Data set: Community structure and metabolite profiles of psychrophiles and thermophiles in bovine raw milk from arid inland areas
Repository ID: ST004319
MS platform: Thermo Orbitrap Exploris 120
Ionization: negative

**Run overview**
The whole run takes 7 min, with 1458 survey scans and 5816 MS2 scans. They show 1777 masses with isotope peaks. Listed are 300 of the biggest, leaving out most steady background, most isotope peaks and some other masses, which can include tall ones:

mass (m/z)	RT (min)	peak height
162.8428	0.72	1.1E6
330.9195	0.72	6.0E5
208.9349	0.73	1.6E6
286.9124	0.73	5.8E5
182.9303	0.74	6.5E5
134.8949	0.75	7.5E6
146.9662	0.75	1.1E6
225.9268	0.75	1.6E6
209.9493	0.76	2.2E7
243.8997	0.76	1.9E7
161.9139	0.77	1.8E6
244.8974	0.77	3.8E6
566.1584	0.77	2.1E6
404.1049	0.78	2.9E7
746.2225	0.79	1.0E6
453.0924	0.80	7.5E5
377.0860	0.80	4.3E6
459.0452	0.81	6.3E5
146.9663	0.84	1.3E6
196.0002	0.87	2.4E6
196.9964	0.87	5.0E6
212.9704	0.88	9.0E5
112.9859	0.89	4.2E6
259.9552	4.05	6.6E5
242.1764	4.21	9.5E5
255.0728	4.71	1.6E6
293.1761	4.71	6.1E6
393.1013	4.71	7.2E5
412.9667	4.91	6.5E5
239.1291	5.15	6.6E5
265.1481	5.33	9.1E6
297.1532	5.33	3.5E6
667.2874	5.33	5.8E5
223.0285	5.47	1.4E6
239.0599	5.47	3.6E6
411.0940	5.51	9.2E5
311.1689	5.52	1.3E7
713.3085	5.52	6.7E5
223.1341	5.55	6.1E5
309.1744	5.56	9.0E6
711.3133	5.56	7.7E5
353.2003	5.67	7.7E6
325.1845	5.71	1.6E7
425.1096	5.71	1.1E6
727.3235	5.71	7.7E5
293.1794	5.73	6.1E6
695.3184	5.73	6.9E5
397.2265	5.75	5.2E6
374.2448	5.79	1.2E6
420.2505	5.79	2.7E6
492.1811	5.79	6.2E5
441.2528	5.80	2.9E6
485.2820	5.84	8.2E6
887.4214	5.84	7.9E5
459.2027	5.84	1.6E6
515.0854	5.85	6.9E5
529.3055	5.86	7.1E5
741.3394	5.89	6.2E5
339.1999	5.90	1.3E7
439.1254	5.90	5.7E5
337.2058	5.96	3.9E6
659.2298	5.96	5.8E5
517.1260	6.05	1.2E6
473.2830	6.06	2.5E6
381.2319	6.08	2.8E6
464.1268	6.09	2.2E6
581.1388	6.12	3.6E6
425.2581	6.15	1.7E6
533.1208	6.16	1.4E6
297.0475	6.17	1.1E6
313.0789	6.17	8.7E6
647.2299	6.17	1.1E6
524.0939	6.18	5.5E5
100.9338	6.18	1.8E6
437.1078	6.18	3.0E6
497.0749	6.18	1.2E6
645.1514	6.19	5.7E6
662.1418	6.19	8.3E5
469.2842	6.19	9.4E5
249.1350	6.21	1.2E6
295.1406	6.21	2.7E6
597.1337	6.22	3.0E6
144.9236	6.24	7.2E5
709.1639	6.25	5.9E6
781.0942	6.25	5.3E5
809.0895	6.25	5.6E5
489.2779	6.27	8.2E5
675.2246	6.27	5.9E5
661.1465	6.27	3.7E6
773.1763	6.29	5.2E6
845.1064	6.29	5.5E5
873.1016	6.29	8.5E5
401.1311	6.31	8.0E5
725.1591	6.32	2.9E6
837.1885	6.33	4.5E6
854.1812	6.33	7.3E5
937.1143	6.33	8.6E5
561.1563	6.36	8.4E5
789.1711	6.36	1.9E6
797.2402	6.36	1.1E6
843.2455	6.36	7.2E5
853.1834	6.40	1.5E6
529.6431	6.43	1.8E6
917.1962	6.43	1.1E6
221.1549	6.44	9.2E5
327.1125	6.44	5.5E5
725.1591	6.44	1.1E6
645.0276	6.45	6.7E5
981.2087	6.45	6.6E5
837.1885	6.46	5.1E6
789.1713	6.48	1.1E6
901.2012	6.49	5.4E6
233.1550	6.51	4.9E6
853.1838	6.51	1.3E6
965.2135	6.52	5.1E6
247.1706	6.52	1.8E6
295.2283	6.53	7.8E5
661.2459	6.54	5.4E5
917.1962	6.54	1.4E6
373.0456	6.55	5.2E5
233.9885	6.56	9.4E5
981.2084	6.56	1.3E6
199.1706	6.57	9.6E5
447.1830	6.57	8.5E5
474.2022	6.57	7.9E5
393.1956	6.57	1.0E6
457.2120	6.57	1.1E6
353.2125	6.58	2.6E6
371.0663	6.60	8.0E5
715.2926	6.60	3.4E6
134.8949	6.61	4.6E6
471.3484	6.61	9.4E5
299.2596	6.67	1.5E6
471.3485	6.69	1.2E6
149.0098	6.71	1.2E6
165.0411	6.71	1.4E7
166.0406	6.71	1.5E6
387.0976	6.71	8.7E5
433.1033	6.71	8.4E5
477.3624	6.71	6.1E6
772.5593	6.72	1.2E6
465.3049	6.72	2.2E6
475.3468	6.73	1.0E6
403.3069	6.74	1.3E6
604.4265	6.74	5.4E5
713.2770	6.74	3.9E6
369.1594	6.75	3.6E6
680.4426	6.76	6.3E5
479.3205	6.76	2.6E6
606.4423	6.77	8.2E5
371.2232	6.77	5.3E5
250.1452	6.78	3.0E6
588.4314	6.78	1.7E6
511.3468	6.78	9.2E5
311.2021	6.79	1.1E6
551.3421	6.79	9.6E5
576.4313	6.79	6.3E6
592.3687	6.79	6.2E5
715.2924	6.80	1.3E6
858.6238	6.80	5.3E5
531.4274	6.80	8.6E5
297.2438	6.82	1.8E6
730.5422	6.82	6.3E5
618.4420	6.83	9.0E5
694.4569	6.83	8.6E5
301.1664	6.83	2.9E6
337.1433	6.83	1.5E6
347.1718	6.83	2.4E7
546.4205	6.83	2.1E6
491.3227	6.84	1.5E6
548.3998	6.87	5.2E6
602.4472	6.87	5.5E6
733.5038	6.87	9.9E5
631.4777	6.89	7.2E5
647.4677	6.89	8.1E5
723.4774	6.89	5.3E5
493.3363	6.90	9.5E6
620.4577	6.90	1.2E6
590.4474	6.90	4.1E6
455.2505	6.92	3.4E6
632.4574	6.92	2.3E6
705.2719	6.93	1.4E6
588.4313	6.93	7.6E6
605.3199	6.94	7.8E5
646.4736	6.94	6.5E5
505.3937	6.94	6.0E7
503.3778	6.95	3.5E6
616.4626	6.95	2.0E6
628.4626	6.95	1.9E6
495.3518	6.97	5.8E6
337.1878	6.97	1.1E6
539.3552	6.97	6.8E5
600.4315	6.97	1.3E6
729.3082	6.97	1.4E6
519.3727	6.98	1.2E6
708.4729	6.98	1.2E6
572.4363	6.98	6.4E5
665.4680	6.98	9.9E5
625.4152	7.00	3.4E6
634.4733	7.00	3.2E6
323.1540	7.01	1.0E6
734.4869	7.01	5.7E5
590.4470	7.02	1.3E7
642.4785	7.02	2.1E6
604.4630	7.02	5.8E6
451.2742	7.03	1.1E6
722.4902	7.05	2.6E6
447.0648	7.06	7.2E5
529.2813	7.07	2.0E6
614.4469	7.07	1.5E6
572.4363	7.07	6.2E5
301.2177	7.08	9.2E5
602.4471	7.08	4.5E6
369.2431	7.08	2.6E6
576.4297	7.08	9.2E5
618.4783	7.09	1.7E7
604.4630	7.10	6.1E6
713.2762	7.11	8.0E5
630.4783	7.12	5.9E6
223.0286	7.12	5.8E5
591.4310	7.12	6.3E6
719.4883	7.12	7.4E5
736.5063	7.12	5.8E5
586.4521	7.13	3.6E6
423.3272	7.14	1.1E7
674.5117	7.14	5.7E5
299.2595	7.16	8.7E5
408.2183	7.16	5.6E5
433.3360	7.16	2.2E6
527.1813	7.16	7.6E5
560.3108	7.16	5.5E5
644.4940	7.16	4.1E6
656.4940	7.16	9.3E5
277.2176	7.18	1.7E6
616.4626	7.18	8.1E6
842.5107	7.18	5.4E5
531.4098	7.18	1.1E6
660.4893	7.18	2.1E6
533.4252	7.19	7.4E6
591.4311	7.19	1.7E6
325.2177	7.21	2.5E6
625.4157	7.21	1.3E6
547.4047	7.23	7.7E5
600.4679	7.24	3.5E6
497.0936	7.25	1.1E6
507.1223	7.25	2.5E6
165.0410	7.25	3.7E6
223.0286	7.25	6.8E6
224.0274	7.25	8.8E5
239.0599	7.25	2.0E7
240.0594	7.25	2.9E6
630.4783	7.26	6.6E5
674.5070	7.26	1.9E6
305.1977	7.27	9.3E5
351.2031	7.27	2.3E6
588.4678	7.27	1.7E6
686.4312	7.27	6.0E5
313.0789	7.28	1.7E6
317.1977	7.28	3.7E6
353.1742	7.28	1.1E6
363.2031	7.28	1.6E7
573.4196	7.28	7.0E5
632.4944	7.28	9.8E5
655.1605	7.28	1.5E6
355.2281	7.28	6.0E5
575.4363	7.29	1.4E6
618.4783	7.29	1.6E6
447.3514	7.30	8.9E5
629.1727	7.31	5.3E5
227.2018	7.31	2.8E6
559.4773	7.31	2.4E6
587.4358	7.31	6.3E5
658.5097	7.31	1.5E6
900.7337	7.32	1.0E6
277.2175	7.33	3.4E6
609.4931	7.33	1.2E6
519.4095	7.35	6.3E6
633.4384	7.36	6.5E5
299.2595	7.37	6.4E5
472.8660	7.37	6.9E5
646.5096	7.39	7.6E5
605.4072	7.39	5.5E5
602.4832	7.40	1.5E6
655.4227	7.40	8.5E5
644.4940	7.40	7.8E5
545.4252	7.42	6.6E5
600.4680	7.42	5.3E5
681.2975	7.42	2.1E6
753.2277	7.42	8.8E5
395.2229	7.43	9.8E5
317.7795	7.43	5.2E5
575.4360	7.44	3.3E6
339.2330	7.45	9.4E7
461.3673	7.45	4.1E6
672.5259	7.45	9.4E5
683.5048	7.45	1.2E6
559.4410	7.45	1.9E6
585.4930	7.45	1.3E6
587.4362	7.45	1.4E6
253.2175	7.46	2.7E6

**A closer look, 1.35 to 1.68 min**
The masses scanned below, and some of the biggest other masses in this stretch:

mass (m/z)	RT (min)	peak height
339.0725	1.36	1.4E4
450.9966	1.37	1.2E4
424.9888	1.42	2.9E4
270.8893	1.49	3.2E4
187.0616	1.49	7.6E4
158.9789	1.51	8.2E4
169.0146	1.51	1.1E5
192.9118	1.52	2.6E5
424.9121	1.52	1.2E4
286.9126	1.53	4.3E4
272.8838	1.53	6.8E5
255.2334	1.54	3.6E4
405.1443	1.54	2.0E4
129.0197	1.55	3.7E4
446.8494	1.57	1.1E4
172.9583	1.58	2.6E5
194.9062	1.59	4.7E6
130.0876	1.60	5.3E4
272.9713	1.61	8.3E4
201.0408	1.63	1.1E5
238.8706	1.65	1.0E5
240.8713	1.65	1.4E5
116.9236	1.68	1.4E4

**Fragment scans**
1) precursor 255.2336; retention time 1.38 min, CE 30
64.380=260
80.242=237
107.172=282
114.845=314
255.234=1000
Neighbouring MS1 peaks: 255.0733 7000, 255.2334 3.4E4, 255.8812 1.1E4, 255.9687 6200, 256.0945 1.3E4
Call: Composition C16H31O2-; not identified further. This scan alone may not settle the call. Some main peaks are unassigned, so the spectrum may be mixed.

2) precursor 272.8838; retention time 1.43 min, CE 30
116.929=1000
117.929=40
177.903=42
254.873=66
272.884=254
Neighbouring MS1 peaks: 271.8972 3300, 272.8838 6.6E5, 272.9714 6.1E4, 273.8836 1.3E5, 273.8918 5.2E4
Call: Likely inorganic or metal-containing ion. Confidence 0.80.

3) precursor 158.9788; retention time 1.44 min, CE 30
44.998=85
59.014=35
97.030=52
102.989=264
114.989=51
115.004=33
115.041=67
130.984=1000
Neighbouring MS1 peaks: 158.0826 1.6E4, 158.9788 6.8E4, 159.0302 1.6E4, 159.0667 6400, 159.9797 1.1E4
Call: Probably not a sample metabolite as such: magnesium adduct ion, MgC3H3O6-. Confidence 0.86.

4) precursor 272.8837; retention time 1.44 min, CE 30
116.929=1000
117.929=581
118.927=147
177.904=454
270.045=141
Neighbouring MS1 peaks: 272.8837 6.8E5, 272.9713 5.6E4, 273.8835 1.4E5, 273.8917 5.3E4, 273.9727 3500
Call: Likely inorganic or metal-containing ion. Confidence 0.80.

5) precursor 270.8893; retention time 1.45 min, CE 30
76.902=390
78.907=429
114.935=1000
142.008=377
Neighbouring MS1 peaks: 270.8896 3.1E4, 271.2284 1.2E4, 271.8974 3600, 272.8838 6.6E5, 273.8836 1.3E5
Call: Likely inorganic or metal-containing ion. Confidence 0.65.

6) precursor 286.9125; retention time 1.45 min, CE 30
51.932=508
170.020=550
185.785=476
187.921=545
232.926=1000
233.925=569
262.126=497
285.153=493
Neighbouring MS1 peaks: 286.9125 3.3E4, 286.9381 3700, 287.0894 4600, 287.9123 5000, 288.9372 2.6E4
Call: Likely inorganic or metal-containing ion. Confidence 0.65.

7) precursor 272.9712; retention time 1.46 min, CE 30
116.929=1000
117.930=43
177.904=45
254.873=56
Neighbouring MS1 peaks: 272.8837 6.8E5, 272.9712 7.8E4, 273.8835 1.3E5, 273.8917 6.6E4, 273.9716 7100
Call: Likely inorganic or metal-containing ion. Confidence 0.80. The spectrum may be mixed.

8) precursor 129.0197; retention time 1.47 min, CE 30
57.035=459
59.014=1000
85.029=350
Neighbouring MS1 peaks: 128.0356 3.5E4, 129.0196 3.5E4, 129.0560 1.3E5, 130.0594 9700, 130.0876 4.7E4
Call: Ion C5H5O4-, likely [M-H]- of C5H6O4; structure open. Confidence 0.92.
Structure candidates for C5H6O4 [M-H]-, most likely first: Acetylpyruvic acid, CC(=O)CC(=O)C(=O)O 0.24 | other 0.76
Peak assignments: m/z 85.029 C4H5O2- loss of CO2 | m/z 59.014 C2H3O2- loss of C3H2O2 | m/z 57.035 C3H5O- loss of C2O3

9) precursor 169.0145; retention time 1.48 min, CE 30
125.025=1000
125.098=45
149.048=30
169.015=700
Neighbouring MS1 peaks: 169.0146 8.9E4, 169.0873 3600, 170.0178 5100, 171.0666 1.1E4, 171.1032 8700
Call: Ion C7H5O5-, likely [M-H]- of C7H6O5; structure open. Confidence 0.93.
Peak assignments: m/z 169.015 C7H5O5- precursor | m/z 125.025 C6H5O3- loss of CO2

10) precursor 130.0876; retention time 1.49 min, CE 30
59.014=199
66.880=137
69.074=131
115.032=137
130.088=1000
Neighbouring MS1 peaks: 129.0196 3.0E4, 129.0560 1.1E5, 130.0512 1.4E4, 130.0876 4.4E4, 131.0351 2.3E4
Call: Ion C6H12NO2-, likely [M-H]- of C6H13NO2; structure open.

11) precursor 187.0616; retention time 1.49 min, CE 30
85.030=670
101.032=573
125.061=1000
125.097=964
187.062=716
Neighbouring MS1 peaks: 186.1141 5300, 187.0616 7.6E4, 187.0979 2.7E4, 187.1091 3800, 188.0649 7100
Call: Best ion formula, uncertain: C8H11O5-. Confidence 0.68.
Peak assignments: m/z 187.062 C8H11O5- precursor | m/z 125.061 C7H9O2- loss of CH2O3 | m/z 85.030 C4H5O2-

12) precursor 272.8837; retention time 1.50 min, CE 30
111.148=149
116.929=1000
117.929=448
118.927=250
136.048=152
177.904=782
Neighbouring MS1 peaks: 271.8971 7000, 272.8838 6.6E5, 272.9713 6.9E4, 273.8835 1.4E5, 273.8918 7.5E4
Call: Likely inorganic or metal-containing ion. Confidence 0.80.

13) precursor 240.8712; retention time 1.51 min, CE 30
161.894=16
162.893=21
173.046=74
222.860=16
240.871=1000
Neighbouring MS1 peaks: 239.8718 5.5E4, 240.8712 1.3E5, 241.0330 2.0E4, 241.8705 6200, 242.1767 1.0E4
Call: Likely inorganic or metal-containing ion. This scan alone may not settle the call. Confidence 0.78.

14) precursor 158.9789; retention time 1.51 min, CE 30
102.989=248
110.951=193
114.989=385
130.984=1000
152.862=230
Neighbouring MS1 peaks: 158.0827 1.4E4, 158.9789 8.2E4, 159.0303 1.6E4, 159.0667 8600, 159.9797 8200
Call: Likely inorganic or metal-containing ion. Confidence 0.65.

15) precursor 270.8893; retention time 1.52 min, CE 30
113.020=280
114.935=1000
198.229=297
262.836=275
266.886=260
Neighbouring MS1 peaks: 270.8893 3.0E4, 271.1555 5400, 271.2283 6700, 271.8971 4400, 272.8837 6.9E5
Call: Likely inorganic or metal-containing ion. Confidence 0.65.

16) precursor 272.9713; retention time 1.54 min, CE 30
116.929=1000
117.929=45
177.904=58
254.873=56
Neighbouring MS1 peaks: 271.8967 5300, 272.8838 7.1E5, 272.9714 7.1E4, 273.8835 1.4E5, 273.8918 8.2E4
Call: Likely inorganic or metal-containing ion. Confidence 0.80. The spectrum may be mixed.

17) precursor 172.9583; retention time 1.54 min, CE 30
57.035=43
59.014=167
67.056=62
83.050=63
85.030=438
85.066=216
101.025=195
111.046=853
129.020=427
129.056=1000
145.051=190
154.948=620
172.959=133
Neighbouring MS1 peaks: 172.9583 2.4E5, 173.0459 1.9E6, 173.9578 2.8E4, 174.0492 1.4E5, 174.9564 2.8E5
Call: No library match. Formula: undetermined. Neutral losses: H2O to 154.948. The spectrum may be mixed.

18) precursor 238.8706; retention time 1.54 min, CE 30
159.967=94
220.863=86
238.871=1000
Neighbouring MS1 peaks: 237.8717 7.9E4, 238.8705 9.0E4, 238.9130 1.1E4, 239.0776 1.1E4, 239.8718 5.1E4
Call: Likely inorganic or metal-containing ion. This scan alone may not settle the call. Confidence 0.78.

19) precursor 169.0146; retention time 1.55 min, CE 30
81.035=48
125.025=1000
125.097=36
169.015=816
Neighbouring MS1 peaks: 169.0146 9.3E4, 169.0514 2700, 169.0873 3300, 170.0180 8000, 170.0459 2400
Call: Ion C7H5O5-, likely [M-H]- of C7H6O5; structure open. Confidence 0.99.
Peak assignments: m/z 169.015 C7H5O5- precursor | m/z 125.025 C6H5O3- loss of CO2 | m/z 81.035 C5H5O- loss of C2O4

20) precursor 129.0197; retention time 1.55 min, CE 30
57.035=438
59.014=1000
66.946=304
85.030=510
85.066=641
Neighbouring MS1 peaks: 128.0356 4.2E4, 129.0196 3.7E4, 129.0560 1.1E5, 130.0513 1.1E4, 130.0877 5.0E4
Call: Ion C5H5O4-, likely [M-H]- of C5H6O4; structure open. Confidence 0.97.
Structure candidates for C5H6O4 [M-H]-, most likely first: Itaconic acid, C=C(CC(=O)O)C(=O)O 0.19 | Acetylpyruvic acid, CC(=O)CC(=O)C(=O)O 0.09 | 3-hydroxy-3-methyloxolane-2,5-dione, CC1(O)CC(=O)OC1=O 0.04 | O=C1CCC(C(=O)O)O1 0.04 | other 0.64
Peak assignments: m/z 85.030 C4H5O2- loss of CO2 | m/z 59.014 C2H3O2- loss of C3H2O2 | m/z 57.035 C3H5O- loss of C2O3

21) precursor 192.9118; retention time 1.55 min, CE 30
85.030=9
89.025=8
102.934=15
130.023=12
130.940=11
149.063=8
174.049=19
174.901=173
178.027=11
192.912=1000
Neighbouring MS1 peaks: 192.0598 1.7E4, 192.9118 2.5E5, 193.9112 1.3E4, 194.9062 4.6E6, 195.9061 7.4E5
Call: Likely inorganic or metal-containing ion. Confidence 0.80.

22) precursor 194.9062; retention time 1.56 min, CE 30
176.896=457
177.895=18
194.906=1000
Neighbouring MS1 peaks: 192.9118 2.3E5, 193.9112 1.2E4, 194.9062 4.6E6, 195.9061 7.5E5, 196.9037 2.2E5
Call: Likely inorganic or metal-containing ion. Confidence 0.80.

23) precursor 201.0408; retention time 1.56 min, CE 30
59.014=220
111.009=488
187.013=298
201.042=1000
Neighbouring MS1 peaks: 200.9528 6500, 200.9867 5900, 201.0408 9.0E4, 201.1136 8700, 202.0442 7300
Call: Composition C8H9O6-; not identified further. Confidence 0.97.
Structure candidates for C8H10O6 [M-H]-, most likely first: [5-(2-hydroxyethyl)-2-oxo-1,3-dioxol-4-yl]methyl acetate, CC(=O)OCc1oc(=O)oc1CCO 0.16 | other 0.84
Peak assignments: m/z 201.042 C8H9O6- precursor | m/z 111.009 C5H3O3- loss of C3H6O3 | m/z 59.014 C2H3O2-

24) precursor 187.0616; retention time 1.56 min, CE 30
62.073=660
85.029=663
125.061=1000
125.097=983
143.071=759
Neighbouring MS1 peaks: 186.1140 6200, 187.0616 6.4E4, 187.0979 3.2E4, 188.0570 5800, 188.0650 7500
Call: Ion C8H11O5-, likely [M-H]- of C8H12O5; structure open. Confidence 0.94.
Peak assignments: m/z 143.071 C7H11O3- loss of CO2 | m/z 125.061 C7H9O2- loss of CH2O3 | m/z 85.029 C4H5O2-

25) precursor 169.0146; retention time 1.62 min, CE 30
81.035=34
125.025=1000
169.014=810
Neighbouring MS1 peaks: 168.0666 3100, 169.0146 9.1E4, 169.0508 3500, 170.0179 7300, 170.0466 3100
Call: Ion C7H5O5-, likely [M-H]- of C7H6O5; structure open. Confidence 0.99.
Peak assignments: m/z 169.014 C7H5O5- precursor | m/z 125.025 C6H5O3- loss of CO2

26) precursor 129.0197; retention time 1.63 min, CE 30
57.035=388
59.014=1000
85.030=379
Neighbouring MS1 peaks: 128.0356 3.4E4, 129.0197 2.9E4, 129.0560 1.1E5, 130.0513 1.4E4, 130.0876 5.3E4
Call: Ion C5H5O4-, likely [M-H]- of C5H6O4; structure open. Confidence 0.91.
Peak assignments: m/z 85.030 C4H5O2- loss of CO2 | m/z 59.014 C2H3O2- loss of C3H2O2 | m/z 57.035 C3H5O- loss of C2O3

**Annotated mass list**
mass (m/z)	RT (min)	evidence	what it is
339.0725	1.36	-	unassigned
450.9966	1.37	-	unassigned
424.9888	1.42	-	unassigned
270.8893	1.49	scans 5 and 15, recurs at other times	probably an inorganic or metal-containing ion (perhaps background, or a peak's tail)
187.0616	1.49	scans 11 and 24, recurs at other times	probably C8H12O5 [M-H]- (perhaps background, or a peak's tail)
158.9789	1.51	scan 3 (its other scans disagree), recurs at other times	probably a magnesium adduct ion (perhaps background, or a peak's tail)
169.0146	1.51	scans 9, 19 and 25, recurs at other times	probably C7H6O5 [M-H]- (perhaps background, or a peak's tail)
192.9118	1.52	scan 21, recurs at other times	probably an inorganic or metal-containing ion (perhaps background, or a peak's tail)
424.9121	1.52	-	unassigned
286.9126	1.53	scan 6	probably an inorganic or metal-containing ion
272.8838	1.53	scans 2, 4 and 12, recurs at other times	probably an inorganic or metal-containing ion (perhaps background, or a peak's tail)
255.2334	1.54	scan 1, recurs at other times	probably C16H31O2- (the spectrum may be mixed) (perhaps background, or a peak's tail)
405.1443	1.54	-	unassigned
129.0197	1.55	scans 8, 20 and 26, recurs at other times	probably C5H6O4 [M-H]- (perhaps background, or a peak's tail)
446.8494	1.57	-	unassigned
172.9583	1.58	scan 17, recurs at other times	unassigned (perhaps background, or a peak's tail)
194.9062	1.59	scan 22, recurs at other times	probably an inorganic or metal-containing ion (perhaps background, or a peak's tail)
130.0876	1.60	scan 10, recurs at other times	probably C6H13NO2 [M-H]- (perhaps background, or a peak's tail)
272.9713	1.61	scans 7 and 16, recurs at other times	probably an inorganic or metal-containing ion (perhaps background, or a peak's tail)
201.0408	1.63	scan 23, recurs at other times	C8H9O6- (perhaps background, or a peak's tail)
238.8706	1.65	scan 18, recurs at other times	probably an inorganic or metal-containing ion (perhaps background, or a peak's tail)
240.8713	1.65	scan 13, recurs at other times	probably an inorganic or metal-containing ion (perhaps background, or a peak's tail)
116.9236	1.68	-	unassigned